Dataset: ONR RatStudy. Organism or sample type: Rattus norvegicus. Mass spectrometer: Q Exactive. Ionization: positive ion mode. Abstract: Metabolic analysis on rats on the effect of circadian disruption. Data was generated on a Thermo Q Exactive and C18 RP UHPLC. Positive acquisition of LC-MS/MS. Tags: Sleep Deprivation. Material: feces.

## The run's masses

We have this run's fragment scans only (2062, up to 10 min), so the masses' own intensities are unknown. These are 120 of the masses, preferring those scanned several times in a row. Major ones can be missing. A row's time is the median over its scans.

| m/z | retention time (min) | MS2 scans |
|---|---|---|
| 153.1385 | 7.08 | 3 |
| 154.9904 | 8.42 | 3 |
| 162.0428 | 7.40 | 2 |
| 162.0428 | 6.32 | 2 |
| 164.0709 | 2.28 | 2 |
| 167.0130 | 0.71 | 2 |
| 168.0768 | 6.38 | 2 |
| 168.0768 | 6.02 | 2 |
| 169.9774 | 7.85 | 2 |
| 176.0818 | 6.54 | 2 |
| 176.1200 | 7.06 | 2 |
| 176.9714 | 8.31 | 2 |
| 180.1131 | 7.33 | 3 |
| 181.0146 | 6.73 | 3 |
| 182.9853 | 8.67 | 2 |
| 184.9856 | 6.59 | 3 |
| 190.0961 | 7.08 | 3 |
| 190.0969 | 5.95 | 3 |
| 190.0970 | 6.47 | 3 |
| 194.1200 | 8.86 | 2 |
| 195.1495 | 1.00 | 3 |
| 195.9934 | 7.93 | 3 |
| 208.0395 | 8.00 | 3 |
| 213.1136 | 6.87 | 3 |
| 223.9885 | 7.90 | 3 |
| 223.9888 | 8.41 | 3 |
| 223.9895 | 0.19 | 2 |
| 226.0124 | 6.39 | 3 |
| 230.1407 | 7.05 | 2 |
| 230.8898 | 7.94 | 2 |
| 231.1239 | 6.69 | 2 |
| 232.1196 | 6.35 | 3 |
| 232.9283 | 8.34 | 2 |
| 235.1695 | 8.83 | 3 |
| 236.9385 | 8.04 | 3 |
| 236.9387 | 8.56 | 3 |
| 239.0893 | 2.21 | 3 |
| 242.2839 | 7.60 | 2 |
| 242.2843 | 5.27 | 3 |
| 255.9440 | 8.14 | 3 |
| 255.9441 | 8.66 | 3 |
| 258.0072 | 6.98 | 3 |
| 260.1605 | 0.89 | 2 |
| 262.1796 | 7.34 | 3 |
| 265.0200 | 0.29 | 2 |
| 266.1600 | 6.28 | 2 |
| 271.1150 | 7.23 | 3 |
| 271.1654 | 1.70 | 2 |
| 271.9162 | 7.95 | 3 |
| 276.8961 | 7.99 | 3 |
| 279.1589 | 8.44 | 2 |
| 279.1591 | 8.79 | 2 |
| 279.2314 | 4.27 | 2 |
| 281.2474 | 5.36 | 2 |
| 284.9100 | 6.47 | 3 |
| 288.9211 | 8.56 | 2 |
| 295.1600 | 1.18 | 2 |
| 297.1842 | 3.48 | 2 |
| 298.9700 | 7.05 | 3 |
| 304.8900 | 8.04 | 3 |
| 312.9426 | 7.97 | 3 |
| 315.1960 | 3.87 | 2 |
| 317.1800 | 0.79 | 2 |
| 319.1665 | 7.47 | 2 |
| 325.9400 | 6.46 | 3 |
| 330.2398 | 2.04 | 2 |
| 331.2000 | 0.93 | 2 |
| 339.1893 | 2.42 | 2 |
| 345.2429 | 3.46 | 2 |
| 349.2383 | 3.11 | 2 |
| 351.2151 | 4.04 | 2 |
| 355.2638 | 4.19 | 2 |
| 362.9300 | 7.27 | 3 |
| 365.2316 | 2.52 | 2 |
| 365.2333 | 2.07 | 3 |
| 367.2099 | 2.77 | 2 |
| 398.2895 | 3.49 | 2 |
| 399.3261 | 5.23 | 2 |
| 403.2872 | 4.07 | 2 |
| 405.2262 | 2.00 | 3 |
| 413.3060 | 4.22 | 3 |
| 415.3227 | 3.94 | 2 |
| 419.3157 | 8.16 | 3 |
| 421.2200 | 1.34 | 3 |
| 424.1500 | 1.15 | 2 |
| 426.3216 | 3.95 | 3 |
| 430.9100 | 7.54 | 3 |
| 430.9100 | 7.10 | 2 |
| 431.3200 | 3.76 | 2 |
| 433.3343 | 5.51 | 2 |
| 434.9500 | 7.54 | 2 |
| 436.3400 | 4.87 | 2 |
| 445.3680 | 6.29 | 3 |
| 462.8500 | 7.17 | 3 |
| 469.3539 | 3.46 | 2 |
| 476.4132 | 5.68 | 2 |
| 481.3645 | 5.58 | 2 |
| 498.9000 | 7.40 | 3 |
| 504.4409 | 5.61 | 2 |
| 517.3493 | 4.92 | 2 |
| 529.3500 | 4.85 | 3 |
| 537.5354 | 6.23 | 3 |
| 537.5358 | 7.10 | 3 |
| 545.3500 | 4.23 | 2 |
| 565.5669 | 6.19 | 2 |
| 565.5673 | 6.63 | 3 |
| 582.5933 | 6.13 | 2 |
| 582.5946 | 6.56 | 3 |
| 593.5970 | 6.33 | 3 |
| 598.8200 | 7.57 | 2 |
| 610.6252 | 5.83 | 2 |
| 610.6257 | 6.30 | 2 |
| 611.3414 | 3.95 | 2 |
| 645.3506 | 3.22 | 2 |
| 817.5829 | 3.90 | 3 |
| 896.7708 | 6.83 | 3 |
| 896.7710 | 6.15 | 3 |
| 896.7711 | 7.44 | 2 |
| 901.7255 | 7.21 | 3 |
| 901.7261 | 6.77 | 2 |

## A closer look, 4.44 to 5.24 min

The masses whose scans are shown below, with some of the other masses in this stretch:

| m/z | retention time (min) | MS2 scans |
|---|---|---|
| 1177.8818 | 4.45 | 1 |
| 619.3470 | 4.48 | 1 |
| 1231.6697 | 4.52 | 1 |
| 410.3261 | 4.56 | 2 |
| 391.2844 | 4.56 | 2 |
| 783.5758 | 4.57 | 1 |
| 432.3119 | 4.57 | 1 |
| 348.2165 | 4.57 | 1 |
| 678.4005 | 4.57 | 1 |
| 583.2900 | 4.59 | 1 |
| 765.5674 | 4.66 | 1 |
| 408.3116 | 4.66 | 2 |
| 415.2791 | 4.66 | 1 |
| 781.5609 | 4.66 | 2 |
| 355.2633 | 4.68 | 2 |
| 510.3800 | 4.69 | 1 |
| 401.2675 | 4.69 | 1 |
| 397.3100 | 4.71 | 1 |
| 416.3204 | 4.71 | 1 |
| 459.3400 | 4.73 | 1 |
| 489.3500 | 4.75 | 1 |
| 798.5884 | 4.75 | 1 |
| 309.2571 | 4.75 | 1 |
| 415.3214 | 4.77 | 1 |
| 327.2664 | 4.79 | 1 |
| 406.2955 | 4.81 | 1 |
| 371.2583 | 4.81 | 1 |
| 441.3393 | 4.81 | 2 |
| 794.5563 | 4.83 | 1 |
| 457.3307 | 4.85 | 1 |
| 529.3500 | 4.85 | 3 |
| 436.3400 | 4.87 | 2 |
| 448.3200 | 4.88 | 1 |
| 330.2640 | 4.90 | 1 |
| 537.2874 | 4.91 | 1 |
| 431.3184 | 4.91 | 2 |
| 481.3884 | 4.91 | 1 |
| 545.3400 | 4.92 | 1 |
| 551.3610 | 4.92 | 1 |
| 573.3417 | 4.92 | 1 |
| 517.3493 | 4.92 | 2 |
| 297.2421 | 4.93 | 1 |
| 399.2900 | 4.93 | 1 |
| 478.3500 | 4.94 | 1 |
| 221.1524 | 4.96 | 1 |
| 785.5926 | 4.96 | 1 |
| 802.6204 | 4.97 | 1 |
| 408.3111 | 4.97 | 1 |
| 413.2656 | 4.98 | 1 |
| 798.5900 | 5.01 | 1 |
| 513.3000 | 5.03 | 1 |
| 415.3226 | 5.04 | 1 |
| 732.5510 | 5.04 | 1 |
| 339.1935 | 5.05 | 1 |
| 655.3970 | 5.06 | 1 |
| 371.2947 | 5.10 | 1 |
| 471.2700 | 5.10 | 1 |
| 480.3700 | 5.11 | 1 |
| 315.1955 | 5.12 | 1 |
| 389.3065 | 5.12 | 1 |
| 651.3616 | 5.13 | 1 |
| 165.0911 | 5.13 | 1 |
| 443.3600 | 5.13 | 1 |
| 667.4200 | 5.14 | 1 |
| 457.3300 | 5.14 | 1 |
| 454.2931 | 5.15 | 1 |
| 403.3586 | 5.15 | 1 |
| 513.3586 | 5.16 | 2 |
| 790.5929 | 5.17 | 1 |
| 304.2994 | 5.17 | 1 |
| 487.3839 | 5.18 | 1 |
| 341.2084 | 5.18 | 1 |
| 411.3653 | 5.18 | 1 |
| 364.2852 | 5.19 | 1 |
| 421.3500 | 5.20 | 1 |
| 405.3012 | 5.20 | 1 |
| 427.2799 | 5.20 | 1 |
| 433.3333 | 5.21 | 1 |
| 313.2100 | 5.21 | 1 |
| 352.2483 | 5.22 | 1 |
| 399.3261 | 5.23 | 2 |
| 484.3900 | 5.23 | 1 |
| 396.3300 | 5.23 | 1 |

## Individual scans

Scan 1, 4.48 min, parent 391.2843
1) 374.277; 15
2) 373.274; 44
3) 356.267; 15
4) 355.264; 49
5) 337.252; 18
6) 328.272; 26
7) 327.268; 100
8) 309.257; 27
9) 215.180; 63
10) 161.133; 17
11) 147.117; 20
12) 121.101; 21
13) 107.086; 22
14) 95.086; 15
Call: 12-Ketolithocholic acid, C24H38O4, [M+H]+, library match (level 2). SMILES CC(CCC(=O)O)C1CCC2C3CCC4CC(O)CCC4(C)C3CC(=O)C12C.
Assigned peaks:
373.274 C24H37O3+ loss of H2O
355.264 C24H35O2+ loss of 2 H2O
337.252 C24H33O+ loss of 3 H2O
327.268 C23H35O+ loss of CH2O2 + H2O
309.257 C23H33+
215.180 C16H23+
161.133 C12H17+
147.117 C11H15+
121.101 C9H13+
107.086 C8H11+
95.086 C7H11+

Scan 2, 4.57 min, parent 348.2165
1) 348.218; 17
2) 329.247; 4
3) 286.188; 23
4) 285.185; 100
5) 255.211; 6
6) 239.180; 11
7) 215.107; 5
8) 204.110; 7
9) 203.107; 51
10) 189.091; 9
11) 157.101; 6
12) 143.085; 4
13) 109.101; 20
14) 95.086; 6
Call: Ion C20H30NO4+, likely [M+NH4]+ of C20H26O4; structure open. Estimated probability 0.98.
Assigned peaks:
348.218 C20H30NO4+ precursor
285.185 C19H25O2+ loss of CH5NO2
255.211 C19H27+ loss of CH3NO4
239.180 C18H23+
215.107 C14H15O2+
203.107 C13H15O2+
189.091 C12H13O2+
157.101 C12H13+
143.085 C11H11+
109.101 C8H13+
95.086 C7H11+
Structure candidates for C20H26O4 [M+NH4]+, most likely first:
0.36 CC(C(=O)O)c1ccc2c(c1)CCC1C(C)(C(=O)O)CCCC21C
0.64 something else

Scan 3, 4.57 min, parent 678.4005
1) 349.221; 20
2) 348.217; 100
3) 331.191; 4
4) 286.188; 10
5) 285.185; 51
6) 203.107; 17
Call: Comes out with scan 2, and together they fit one molecule, C20H26O4, as [M+NH4]+ there and [2M+NH4]+ here. The ion is then C40H56NO8+.
Assigned peaks:
348.217 C20H30NO4+
331.191 C20H27O4+
285.185 C19H25O2+
203.107 C13H15O2+

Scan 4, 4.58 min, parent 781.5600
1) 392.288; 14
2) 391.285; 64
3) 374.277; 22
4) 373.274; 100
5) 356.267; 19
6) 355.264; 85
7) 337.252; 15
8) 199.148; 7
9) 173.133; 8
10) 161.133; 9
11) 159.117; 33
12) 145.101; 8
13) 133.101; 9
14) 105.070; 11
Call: Ion formula C48H77O8+; adduct and structure open. Estimated probability 0.98. Class: Steroids and steroid derivatives.
Assigned peaks:
391.285 C24H39O4+
373.274 C24H37O3+
355.264 C24H35O2+
337.252 C24H33O+
199.148 C15H19+
173.133 C13H17+
161.133 C12H17+
159.117 C12H15+
145.101 C11H13+
133.101 C10H13+
105.070 C8H9+

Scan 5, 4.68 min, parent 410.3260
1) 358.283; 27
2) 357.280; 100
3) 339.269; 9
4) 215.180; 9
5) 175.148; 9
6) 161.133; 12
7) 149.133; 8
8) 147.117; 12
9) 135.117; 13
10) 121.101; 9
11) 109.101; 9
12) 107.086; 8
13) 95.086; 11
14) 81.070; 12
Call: C24H40O4, seen as [M+NH4]+. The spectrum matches Deoxycholic acid, CC(CCC(=O)O)C1CCC2C3CCC4CC(O)CCC4(C)C3CC(O)C12C (MSI level 2). The spectrum does not separate it from ChenoDeoxyCholic acid (CC(CCC(=O)O)C1CCC2C3C(O)CC4CC(O)CCC4(C)C3CCC12C).
Assigned peaks:
357.280 C24H37O2+ loss of 2 H2O + NH3
339.269 C24H35O+
215.180 C16H23+
175.148 C13H19+
161.133 C12H17+
149.133 C11H17+
147.117 C11H15+
135.117 C10H15+
121.101 C9H13+
109.101 C8H13+
107.086 C8H11+
95.086 C7H11+
81.070 C6H9+

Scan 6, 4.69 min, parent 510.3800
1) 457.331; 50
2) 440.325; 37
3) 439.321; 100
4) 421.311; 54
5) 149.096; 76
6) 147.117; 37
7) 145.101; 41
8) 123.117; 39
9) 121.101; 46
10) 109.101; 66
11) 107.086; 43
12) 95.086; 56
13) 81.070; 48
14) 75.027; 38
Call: Ion C29H52NO6+, likely [M+NH4]+ of C29H48O6; structure open. Estimated probability 0.91.
Assigned peaks:
457.331 C29H45O4+ loss of 2 H2O + NH3
439.321 C29H43O3+
421.311 C29H41O2+
149.096 C10H13O+
147.117 C11H15+
145.101 C11H13+
123.117 C9H15+
121.101 C9H13+
109.101 C8H13+
107.086 C8H11+
95.086 C7H11+
81.070 C6H9+

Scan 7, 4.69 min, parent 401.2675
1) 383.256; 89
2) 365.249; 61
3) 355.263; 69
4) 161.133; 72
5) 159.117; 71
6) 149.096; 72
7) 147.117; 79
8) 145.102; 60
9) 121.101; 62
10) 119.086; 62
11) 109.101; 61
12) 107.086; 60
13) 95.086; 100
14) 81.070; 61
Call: Neutral losses: H2O to 383.256, CH2O2 to 355.263. Fragments with one fitting formula: 161.133 C12H17+, 159.117 C12H15+, 147.117 C11H15+, 145.102 C11H13+, 121.101 C9H13+, 119.086 C9H11+, 109.101 C8H13+, 107.086 C8H11+, 95.086 C7H11+, 81.070 C6H9+.

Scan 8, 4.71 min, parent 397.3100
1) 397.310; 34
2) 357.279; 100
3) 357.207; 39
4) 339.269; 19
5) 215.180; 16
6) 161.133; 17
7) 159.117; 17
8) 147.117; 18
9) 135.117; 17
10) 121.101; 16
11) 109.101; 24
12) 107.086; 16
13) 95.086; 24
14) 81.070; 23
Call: Ion formula C27H41O2+; adduct and structure open. Estimated probability 1.00.
Assigned peaks:
397.310 C27H41O2+ precursor
357.279 C24H37O2+ loss of C3H4
339.269 C24H35O+ loss of C3H6O
215.180 C16H23+
161.133 C12H17+
159.117 C12H15+
147.117 C11H15+
135.117 C10H15+
121.101 C9H13+
109.101 C8H13+
107.086 C8H11+
95.086 C7H11+
81.070 C6H9+
Structure candidates, most likely first:
0.22 3beta,7alpha-Dihydroxy-5-cholestenoate, CC(CCCC(C)C1CCC2C3C(O)C=C4CC(O)CCC4(C)C3CCC12C)C(=O)O as [M+H-2H2O]+
0.04 CC(CCCC(C)C1CCC2C3C=CC4=CC(O)CCC4(C)C3CCC12C)C(=O)O as [M+H-H2O]+
0.04 3beta,4beta-dihydroxycholest-5-en-26-oate, CC(CCCC(C)C1CCC2C3CC=C4C(O)C(O)CCC4(C)C3CCC12C)C(=O)O as [M+H-2H2O]+
0.70 something else

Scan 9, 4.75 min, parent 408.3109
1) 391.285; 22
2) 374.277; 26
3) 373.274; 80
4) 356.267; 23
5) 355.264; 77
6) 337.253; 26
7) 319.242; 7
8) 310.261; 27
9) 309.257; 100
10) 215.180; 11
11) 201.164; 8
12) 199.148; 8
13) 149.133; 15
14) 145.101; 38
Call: C24H38O4, [M+NH4]+: 12-Ketolithocholic acid or an isomer (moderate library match). CC(CCC(=O)O)C1CCC2C3CCC4CC(O)CCC4(C)C3CC(=O)C12C.
Assigned peaks:
391.285 C24H39O4+ loss of NH3
373.274 C24H37O3+ loss of H2O + NH3
355.264 C24H35O2+ loss of 2 H2O + NH3
337.253 C24H33O+
309.257 C23H33+
215.180 C16H23+
201.164 C15H21+
199.148 C15H19+
149.133 C11H17+
145.101 C11H13+

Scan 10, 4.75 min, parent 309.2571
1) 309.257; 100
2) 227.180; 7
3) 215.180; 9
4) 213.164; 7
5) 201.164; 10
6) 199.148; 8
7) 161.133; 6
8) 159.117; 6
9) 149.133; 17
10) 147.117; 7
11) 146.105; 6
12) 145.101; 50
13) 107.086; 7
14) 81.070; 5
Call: Ion formula C23H33+; adduct and structure open. May be an in-source fragment. Estimated probability 0.97.
Assigned peaks:
309.257 C23H33+ precursor
227.180 C17H23+ loss of C6H10
215.180 C16H23+ loss of C7H10
213.164 C16H21+ loss of C7H12
201.164 C15H21+
199.148 C15H19+
161.133 C12H17+
159.117 C12H15+
149.133 C11H17+
147.117 C11H15+
145.101 C11H13+
107.086 C8H11+
81.070 C6H9+

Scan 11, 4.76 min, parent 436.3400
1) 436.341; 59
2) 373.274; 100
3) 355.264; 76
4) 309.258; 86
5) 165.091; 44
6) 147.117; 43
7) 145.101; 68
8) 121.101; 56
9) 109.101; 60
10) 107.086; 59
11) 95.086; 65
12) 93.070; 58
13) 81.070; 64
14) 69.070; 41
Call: Ion formula C26H46NO4+; adduct and structure open. Estimated probability 0.99.
Assigned peaks:
436.341 C26H46NO4+ precursor
373.274 C24H37O3+
355.264 C24H35O2+
309.258 C23H33+
165.091 C10H13O2+
147.117 C11H15+
145.101 C11H13+
121.101 C9H13+
109.101 C8H13+
107.086 C8H11+
95.086 C7H11+
93.070 C7H9+
81.070 C6H9+
69.070 C5H9+

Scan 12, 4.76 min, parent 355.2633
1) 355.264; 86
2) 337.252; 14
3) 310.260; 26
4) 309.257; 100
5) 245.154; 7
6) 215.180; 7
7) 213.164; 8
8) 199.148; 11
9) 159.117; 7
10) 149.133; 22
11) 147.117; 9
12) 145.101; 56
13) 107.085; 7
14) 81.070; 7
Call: Elutes with scan 9, and together they fit one molecule, C24H38O4, as [M+NH4]+ there and [M+H-2H2O]+ here. The ion is then C24H35O2+.
Assigned peaks:
355.264 C24H35O2+ precursor
337.252 C24H33O+ loss of H2O
309.257 C23H33+ loss of CH2O2
245.154 C16H21O2+
215.180 C16H23+
213.164 C16H21+
199.148 C15H19+
159.117 C12H15+
149.133 C11H17+
147.117 C11H15+
145.101 C11H13+
107.085 C8H11+
81.070 C6H9+

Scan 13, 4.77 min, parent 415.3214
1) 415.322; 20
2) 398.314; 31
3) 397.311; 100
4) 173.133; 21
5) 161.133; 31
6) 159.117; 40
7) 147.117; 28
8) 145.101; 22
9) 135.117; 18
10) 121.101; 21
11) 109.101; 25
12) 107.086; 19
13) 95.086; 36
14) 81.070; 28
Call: Ion formula C27H43O3+; adduct and structure open. Estimated probability 1.00.
Assigned peaks:
415.322 C27H43O3+ precursor
397.311 C27H41O2+ loss of H2O
173.133 C13H17+
161.133 C12H17+
159.117 C12H15+
147.117 C11H15+
145.101 C11H13+
135.117 C10H15+
121.101 C9H13+
109.101 C8H13+
107.086 C8H11+
95.086 C7H11+
81.070 C6H9+

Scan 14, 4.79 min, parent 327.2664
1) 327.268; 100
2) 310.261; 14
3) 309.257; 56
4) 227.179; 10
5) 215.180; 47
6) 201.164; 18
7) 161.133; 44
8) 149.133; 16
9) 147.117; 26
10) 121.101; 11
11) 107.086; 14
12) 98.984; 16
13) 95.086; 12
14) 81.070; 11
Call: Ion formula C23H35O+; adduct and structure open. Estimated probability 1.00.
Assigned peaks:
327.268 C23H35O+ precursor
309.257 C23H33+ loss of H2O
227.179 C17H23+
215.180 C16H23+
201.164 C15H21+
161.133 C12H17+
149.133 C11H17+
147.117 C11H15+
121.101 C9H13+
107.086 C8H11+
95.086 C7H11+
81.070 C6H9+
Structure candidates for C23H34O [M+H]+, most likely first:
0.07 C=C1C=CCC23CCC4C(CCC5CC(O)CCC54C)C2CCC13
0.06 C#CC(C)C1CCC2C3CC=C4CC(O)CCC4(C)C3CCC12C
0.03 CC1CC(O)CC2CCC3=C4CCC5CCCCC5C4=CCC3C12
0.84 something else

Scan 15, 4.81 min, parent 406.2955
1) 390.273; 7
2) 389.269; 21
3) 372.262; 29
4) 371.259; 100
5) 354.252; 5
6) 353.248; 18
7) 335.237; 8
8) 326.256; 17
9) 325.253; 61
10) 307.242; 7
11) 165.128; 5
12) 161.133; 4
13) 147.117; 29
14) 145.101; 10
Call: Ion C24H40NO4+, likely [M+NH4]+ of C24H36O4; structure open. Estimated probability 0.98.
Assigned peaks:
389.269 C24H37O4+ loss of NH3
371.259 C24H35O3+ loss of H2O + NH3
353.248 C24H33O2+ loss of 2 H2O + NH3
335.237 C24H31O+
325.253 C23H33O+
307.242 C23H31+
165.128 C11H17O+
161.133 C12H17+
147.117 C11H15+
145.101 C11H13+
Structure candidates for C24H36O4 [M+NH4]+, most likely first:
0.45 3,12-Diketocholanic acid, CC(CCC(=O)O)C1CCC2C3CCC4CC(=O)CCC4(C)C3CC(=O)C12C
0.07 3,7-Diketocholanic acid, CC(CCC(=O)O)C1CCC2C3C(=O)CC4CC(=O)CCC4(C)C3CCC12C
0.48 something else

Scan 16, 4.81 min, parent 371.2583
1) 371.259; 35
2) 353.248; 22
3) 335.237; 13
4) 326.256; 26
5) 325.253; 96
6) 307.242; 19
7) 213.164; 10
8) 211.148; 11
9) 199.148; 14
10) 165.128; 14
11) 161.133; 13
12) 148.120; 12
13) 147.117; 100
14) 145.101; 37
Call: Elutes with scan 15, and the two masses fit one molecule, C24H36O4, as [M+NH4]+ there and [M+H-H2O]+ here. The ion is then C24H35O3+.
Assigned peaks:
371.259 C24H35O3+ precursor
353.248 C24H33O2+ loss of H2O
335.237 C24H31O+ loss of 2 H2O
325.253 C23H33O+ loss of CH2O2
307.242 C23H31+ loss of CH2O2 + H2O
213.164 C16H21+
211.148 C16H19+
199.148 C15H19+
165.128 C11H17O+
161.133 C12H17+
147.117 C11H15+
145.101 C11H13+

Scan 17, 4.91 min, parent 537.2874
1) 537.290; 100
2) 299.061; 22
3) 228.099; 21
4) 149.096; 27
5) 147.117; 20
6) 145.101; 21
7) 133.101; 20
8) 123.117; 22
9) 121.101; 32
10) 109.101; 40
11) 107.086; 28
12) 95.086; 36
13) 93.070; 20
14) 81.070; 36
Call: Fragments with one fitting formula: 147.117 C11H15+, 145.101 C11H13+, 133.101 C10H13+, 123.117 C9H15+, 121.101 C9H13+, 109.101 C8H13+, 107.086 C8H11+, 95.086 C7H11+, 93.070 C7H9+, 81.070 C6H9+.

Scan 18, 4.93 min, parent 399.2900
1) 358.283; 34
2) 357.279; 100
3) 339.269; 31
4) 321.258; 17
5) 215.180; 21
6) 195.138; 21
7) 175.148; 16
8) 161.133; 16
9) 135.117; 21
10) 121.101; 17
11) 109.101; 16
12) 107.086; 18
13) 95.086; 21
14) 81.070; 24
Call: Ion formula C26H39O3+; adduct and structure open. Estimated probability 0.95.
Assigned peaks:
357.279 C24H37O2+ loss of C2H2O
339.269 C24H35O+ loss of C2H4O2
321.258 C24H33+ loss of C2H6O3
215.180 C16H23+
195.138 C12H19O2+
175.148 C13H19+
161.133 C12H17+
135.117 C10H15+
121.101 C9H13+
109.101 C8H13+
107.086 C8H11+
95.086 C7H11+
81.070 C6H9+

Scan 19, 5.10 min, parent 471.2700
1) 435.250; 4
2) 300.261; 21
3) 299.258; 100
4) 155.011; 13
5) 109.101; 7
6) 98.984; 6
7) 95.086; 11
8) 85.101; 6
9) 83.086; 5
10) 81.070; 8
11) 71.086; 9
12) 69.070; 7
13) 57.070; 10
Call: Lipid LPG 15:0 (C21H43O9P, [M+H]+); chains and positions are not fixed. Estimated probability 0.92.
Assigned peaks:
435.250 C21H40O7P+ loss of 2 H2O
299.258 C18H35O3+
155.011 C3H8O5P+
109.101 C8H13+
98.984 H4O4P+
95.086 C7H11+
85.101 C6H13+
83.086 C6H11+
81.070 C6H9+
71.086 C5H11+
69.070 C5H9+
57.070 C4H9+

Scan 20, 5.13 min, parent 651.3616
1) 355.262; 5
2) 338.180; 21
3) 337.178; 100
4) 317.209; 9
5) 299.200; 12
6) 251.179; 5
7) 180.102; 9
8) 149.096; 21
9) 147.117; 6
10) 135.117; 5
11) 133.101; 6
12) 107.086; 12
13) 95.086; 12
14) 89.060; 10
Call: Ion formula probably C40H52NaO6+. A better scan would help confirm this. Estimated probability 0.84.
Assigned peaks:
337.178 C20H26NaO3+
317.209 C18H30NaO3+
251.179 C19H23+
149.096 C10H13O+
147.117 C11H15+
135.117 C10H15+
133.101 C10H13+
107.086 C8H11+
95.086 C7H11+

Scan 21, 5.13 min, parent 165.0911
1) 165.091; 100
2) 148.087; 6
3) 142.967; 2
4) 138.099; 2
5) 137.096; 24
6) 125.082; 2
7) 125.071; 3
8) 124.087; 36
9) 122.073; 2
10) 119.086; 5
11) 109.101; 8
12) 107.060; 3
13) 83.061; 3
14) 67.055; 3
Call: Ion C10H13O2+, likely [M+H]+ of C10H12O2; structure open.

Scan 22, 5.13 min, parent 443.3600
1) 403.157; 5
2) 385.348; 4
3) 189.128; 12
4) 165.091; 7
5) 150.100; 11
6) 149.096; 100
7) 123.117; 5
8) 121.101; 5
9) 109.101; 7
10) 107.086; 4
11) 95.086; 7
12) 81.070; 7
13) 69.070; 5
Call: Formula candidates: C23H47N4O4+, score 0.76. Top candidate: [M+H]+ of C23H46N4O4. If C23H47N4O4+: assigned product ions: 189.128 C13H17O+, 165.091 C10H13O2+, 149.096 C10H13O+, 123.117 C9H15+, 121.101 C9H13+, 109.101 C8H13+, 107.086 C8H11+, 95.086 C7H11+, 81.070 C6H9+, 69.070 C5H9+.

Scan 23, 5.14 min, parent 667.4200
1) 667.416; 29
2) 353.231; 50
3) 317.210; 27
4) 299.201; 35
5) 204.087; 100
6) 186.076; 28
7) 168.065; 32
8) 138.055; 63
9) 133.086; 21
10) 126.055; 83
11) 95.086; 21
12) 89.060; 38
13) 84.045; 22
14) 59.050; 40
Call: Fragments with one fitting formula: 126.055 C6H8NO2+, 95.086 C7H11+, 89.060 C4H9O2+, 84.045 C4H6NO+, 59.050 C3H7O+.

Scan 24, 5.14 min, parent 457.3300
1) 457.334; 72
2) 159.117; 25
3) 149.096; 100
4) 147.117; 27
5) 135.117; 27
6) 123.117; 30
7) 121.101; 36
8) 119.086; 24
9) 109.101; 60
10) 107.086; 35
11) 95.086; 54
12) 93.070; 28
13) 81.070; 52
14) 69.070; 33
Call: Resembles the [M+H]+ spectrum of a known compound (CC(=CCCC(C)C1CCC2(C)C3=CCC4C(C)(C)C(=O)CCC4(C)C3CCC12C)C(=O)O, m/z 455.3520); the precursor differs by +O -CH2. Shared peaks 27, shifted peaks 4. That gives C29H44O4 ([M+H]+). The formula is firmer than the structure.
Assigned peaks:
457.334 C29H45O4+ precursor
159.117 C12H15+
149.096 C10H13O+
147.117 C11H15+
135.117 C10H15+
123.117 C9H15+
121.101 C9H13+
119.086 C9H11+
109.101 C8H13+
107.086 C8H11+
95.086 C7H11+
93.070 C7H9+
81.070 C6H9+
69.070 C5H9+

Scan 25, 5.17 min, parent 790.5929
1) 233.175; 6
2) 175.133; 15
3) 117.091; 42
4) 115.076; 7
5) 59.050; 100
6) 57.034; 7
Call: [M+NH4]+ of C39H80O14, probably CC(O)COC(C)COC(C)COC(C)COC(C)COC(C)COC(C)COC(C)COC(C)COC(C)COC(C)COC(C)COC(C)CO. Estimated probability 0.77.
Assigned peaks:
233.175 C12H25O4+
175.133 C9H19O3+
117.091 C6H13O2+
115.076 C6H11O2+
59.050 C3H7O+
57.034 C3H5O+
Structure candidates for C39H80O14 [M+NH4]+, most likely first:
0.77 CC(O)COC(C)COC(C)COC(C)COC(C)COC(C)COC(C)COC(C)COC(C)COC(C)COC(C)COC(C)COC(C)CO
0.23 something else

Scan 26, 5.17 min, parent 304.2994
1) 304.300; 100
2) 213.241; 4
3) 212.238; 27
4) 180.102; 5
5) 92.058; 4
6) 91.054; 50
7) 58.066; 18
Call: [M]+ of C21H38N; a weak lead is Benzododecinium, CCCCCCCCCCCC[N+](C)(C)Cc1ccccc1 or something close to it. Estimated probability 0.65.
Assigned peaks:
304.300 C21H38N+ precursor
212.238 C14H30N+ loss of C7H8
91.054 C7H7+
58.066 C3H8N+

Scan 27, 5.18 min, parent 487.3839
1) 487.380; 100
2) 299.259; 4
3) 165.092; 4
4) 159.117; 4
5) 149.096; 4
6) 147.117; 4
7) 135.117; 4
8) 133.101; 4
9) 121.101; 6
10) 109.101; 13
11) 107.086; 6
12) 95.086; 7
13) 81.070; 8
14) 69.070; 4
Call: Fragments with one fitting formula: 165.092 C10H13O2+, 159.117 C12H15+, 149.096 C10H13O+, 147.117 C11H15+, 135.117 C10H15+, 133.101 C10H13+, 121.101 C9H13+, 109.101 C8H13+, 107.086 C8H11+, 95.086 C7H11+, 81.070 C6H9+, 69.070 C5H9+.

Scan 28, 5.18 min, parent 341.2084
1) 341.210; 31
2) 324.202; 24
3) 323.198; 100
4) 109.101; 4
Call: Ion C20H30NaO3+, likely [M+Na]+ of C20H30O3; structure open. Estimated probability 0.88.
Assigned peaks:
341.210 C20H30NaO3+ precursor
323.198 C20H28NaO2+ loss of H2O
109.101 C8H13+
Structure candidates for C20H30O3 [M+Na]+, most likely first:
0.06 12-Hydroxyabietic acid, CC(C)C1=CC2=CCC3C(C)(C(=O)O)CCCC3(C)C2CC1O
0.06 (Ent-7alpha)-7-Hydroxy-8(14),15-pimaradien-19-oic acid, C=CC1(C)C=C2C(O)CC3C(C)(C(=O)O)CCCC3(C)C2CC1
0.88 something else

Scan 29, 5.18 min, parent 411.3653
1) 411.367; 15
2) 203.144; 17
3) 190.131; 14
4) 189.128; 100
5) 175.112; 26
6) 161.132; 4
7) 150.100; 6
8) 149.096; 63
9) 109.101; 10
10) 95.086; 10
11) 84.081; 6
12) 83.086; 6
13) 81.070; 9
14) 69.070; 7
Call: [M+H]+ of C29H46O; a weak lead is CC(C)=CCCC(C)CCCC(C)=CCCC1(C)CCc2cc(C)c(C)c(C)c2O1 or something close to it. Estimated probability 0.51.
Assigned peaks:
411.367 C29H47O+ precursor
203.144 C14H19O+
189.128 C13H17O+
175.112 C12H15O+
161.132 C12H17+
149.096 C10H13O+
109.101 C8H13+
95.086 C7H11+
83.086 C6H11+
81.070 C6H9+
69.070 C5H9+
Structure candidates, most likely first:
0.09 CC(C)=CCCC(C)CCCC(C)=CCCC1(C)CCc2cc(C)c(C)c(C)c2O1 as [M+H]+
0.06 CC(C)=CCCC(C)CCCC(C)CCCC1(C)CCc2c(C)c(O)c(C)c(C)c2O1 as [M+H-H2O]+
0.03 CC(C)=CCCC(C)CCCC(C)=CCCC1(C)CCc2c(C)cc(C)c(C)c2O1 as [M+H]+ (in silico)
0.82 something else

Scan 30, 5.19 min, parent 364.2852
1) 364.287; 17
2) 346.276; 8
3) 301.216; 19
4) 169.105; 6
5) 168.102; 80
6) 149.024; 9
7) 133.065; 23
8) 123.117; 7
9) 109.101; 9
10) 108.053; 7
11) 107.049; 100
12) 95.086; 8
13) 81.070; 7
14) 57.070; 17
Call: Ion C22H38NO3+, likely [M+H]+ of C22H37NO3; structure open. Estimated probability 0.93. Class: Benzene and substituted derivatives.
Assigned peaks:
364.287 C22H38NO3+ precursor
346.276 C22H36NO2+ loss of H2O
301.216 C20H29O2+
168.102 C9H14NO2+
149.024 C8H5O3+
133.065 C9H9O+
123.117 C9H15+
109.101 C8H13+
107.049 C7H7O+
95.086 C7H11+
81.070 C6H9+
57.070 C4H9+
Structure candidates for C22H37NO3 [M+H]+, most likely first:
0.23 CCCCCCCCCCCCC(=O)NC(CO)Cc1ccc(O)cc1 (in silico)
0.77 something else

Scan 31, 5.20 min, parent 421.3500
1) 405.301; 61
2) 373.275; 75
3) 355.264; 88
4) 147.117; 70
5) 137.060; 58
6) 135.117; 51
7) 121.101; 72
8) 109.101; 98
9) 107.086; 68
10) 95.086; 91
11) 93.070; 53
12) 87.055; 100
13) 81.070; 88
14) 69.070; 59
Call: Fragments with one fitting formula: 147.117 C11H15+, 135.117 C10H15+, 121.101 C9H13+, 109.101 C8H13+, 107.086 C8H11+, 95.086 C7H11+, 93.070 C7H9+, 87.055 C3H7N2O+, 81.070 C6H9+, 69.070 C5H9+.

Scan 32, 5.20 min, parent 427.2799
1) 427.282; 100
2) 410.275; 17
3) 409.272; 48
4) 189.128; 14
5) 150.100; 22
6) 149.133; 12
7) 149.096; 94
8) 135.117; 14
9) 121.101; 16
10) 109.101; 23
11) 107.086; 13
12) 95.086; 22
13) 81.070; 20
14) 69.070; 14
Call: Ion formula probably C25H40NaO4+. A better scan would help confirm this. Estimated probability 0.66.
Assigned peaks:
427.282 C25H40NaO4+ precursor
409.272 C25H38NaO3+ loss of H2O
189.128 C13H17O+
149.133 C11H17+
149.096 C10H13O+
135.117 C10H15+
121.101 C9H13+
109.101 C8H13+
107.086 C8H11+
95.086 C7H11+
81.070 C6H9+
69.070 C5H9+

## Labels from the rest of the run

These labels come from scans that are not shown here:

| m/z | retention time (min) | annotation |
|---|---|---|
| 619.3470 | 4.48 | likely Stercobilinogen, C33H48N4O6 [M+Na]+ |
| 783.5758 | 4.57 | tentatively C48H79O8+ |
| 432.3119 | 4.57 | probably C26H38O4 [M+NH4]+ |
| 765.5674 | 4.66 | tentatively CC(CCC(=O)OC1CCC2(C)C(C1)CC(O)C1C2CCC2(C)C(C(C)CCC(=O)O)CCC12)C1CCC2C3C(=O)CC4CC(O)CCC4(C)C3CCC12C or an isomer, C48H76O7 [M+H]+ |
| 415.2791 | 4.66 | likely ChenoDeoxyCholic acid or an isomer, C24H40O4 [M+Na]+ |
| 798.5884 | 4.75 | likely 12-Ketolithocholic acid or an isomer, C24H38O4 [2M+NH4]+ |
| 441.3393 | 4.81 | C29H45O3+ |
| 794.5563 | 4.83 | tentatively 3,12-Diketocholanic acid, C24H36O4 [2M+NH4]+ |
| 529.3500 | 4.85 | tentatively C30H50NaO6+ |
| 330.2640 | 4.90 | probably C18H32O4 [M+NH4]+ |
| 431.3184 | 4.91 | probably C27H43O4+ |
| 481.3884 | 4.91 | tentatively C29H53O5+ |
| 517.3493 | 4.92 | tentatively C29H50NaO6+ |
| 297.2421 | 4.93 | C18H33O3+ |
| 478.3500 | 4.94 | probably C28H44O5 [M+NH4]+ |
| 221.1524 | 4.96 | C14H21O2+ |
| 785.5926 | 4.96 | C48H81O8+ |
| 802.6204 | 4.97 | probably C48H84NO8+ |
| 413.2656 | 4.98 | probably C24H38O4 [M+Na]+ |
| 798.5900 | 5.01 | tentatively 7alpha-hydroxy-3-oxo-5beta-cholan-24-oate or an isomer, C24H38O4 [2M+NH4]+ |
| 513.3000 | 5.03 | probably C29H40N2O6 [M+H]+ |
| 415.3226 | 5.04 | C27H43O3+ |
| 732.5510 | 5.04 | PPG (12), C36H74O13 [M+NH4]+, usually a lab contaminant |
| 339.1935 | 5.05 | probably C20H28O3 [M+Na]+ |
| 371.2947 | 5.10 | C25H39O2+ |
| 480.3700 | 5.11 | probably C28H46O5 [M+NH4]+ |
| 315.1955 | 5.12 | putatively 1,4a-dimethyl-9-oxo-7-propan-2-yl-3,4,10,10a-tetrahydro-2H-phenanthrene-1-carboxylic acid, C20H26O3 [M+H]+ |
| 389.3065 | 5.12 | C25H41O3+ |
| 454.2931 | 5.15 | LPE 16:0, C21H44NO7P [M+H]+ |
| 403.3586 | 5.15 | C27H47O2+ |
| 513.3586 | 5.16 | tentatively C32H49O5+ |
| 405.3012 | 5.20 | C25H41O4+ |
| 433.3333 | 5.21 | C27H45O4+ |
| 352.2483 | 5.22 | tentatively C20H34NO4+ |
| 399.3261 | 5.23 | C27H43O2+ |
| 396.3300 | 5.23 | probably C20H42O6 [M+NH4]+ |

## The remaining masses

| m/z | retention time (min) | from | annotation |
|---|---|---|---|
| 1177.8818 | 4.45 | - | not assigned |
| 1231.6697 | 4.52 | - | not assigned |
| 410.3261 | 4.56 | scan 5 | putatively Deoxycholic acid or an isomer, C24H40O4 [M+NH4]+ |
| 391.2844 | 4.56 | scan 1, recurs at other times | putatively 12-Ketolithocholic acid, C24H38O4 [M+H]+ (perhaps background, or a peak's tail) |
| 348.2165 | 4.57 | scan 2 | probably C20H26O4 [M+NH4]+ |
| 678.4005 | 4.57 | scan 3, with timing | probably [2M+NH4]+ of the molecule that gives 348.2165 (C20H26O4) |
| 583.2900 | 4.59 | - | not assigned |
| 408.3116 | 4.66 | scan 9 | tentatively 12-Ketolithocholic acid or an isomer, C24H38O4 [M+NH4]+ |
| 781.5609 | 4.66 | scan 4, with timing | probably [2M+H]+ of the molecule that gives 408.3116 (tentatively 12-Ketolithocholic acid or an isomer) |
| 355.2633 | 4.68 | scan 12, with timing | probably [M+H-2H2O]+ of the molecule that gives 798.5884 (likely 12-Ketolithocholic acid or an isomer) |
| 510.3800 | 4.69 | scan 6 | probably C29H48O6 [M+NH4]+ |
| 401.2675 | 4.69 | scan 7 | not assigned |
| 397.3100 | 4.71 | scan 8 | C27H41O2+ |
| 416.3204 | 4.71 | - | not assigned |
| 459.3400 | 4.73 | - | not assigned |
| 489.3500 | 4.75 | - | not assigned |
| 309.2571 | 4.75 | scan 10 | probably C23H33+ |
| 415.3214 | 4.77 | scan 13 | C27H43O3+ |
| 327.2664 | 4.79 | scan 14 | C23H35O+ |
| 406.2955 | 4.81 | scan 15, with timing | probably [M+NH4]+ of the molecule that gives 794.5563 (tentatively 3,12-Diketocholanic acid) |
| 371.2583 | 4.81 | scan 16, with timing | probably [M+H-H2O]+ of the molecule that gives 794.5563 (tentatively 3,12-Diketocholanic acid) |
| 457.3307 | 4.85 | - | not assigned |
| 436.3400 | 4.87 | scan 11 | C26H46NO4+ |
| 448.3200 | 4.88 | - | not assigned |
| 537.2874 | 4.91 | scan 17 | not assigned |
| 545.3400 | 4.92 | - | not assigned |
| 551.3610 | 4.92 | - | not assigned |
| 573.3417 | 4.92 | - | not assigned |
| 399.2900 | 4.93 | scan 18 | C26H39O3+ |
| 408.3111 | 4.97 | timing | probably [M+NH4]+ of the molecule that gives 798.5900 (tentatively 7alpha-hydroxy-3-oxo-5beta-cholan-24-oate or an isomer) |
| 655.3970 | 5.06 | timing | probably [2M+Na]+ of the molecule that gives 339.1935 (C20H28O3) |
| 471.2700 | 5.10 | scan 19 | LPG 15:0, C21H43O9P [M+H]+ |
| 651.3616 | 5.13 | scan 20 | tentatively C40H52NaO6+ |
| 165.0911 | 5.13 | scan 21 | probably C10H12O2 [M+H]+ |
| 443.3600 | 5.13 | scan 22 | not assigned |
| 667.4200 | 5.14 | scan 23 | not assigned |
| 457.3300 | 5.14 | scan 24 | probably C29H44O4 [M+H]+ |
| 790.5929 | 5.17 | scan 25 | likely CC(O)COC(C)COC(C)COC(C)COC(C)COC(C)COC(C)COC(C)COC(C)COC(C)COC(C)COC(C)COC(C)CO, C39H80O14 [M+NH4]+, usually a lab contaminant |
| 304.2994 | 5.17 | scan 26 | tentatively Benzododecinium or an isomer, C21H38N [M]+, usually a lab contaminant |
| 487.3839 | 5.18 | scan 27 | not assigned |
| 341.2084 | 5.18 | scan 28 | probably C20H30O3 [M+Na]+ |
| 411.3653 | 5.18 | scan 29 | tentatively CC(C)=CCCC(C)CCCC(C)=CCCC1(C)CCc2cc(C)c(C)c(C)c2O1 or an isomer, C29H46O [M+H]+ |
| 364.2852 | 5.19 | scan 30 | probably C22H37NO3 [M+H]+ |
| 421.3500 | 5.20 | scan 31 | not assigned |
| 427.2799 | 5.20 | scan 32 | tentatively C25H40NaO4+ |
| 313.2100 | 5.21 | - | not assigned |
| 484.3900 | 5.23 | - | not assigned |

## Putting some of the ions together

- At 4.57 min, 2 masses probably come from one molecule, C20H26O4: 348.2165 [M+NH4]+ and 678.4005 [2M+NH4]+.
- At 4.66 min, 2 masses probably come from one molecule, tentatively 12-Ketolithocholic acid or an isomer (C24H38O4): 408.3116 [M+NH4]+ and 781.5609 [2M+H]+.
- At 4.75 min, 2 masses probably come from one molecule, likely 12-Ketolithocholic acid or an isomer (C24H38O4): 798.5884 [2M+NH4]+ and 355.2633 [M+H-2H2O]+.
- At 4.83 min, 3 masses probably come from one molecule, tentatively 3,12-Diketocholanic acid (C24H36O4): 794.5563 [2M+NH4]+, 406.2955 [M+NH4]+ and 371.2583 [M+H-H2O]+.
- At 5.01 min, 2 masses probably come from one molecule, tentatively 7alpha-hydroxy-3-oxo-5beta-cholan-24-oate or an isomer (C24H38O4): 798.5900 [2M+NH4]+ and 408.3111 [M+NH4]+.
- At 5.05 min, 2 masses probably come from one molecule, C20H28O3: 339.1935 [M+Na]+ and 655.3970 [2M+Na]+.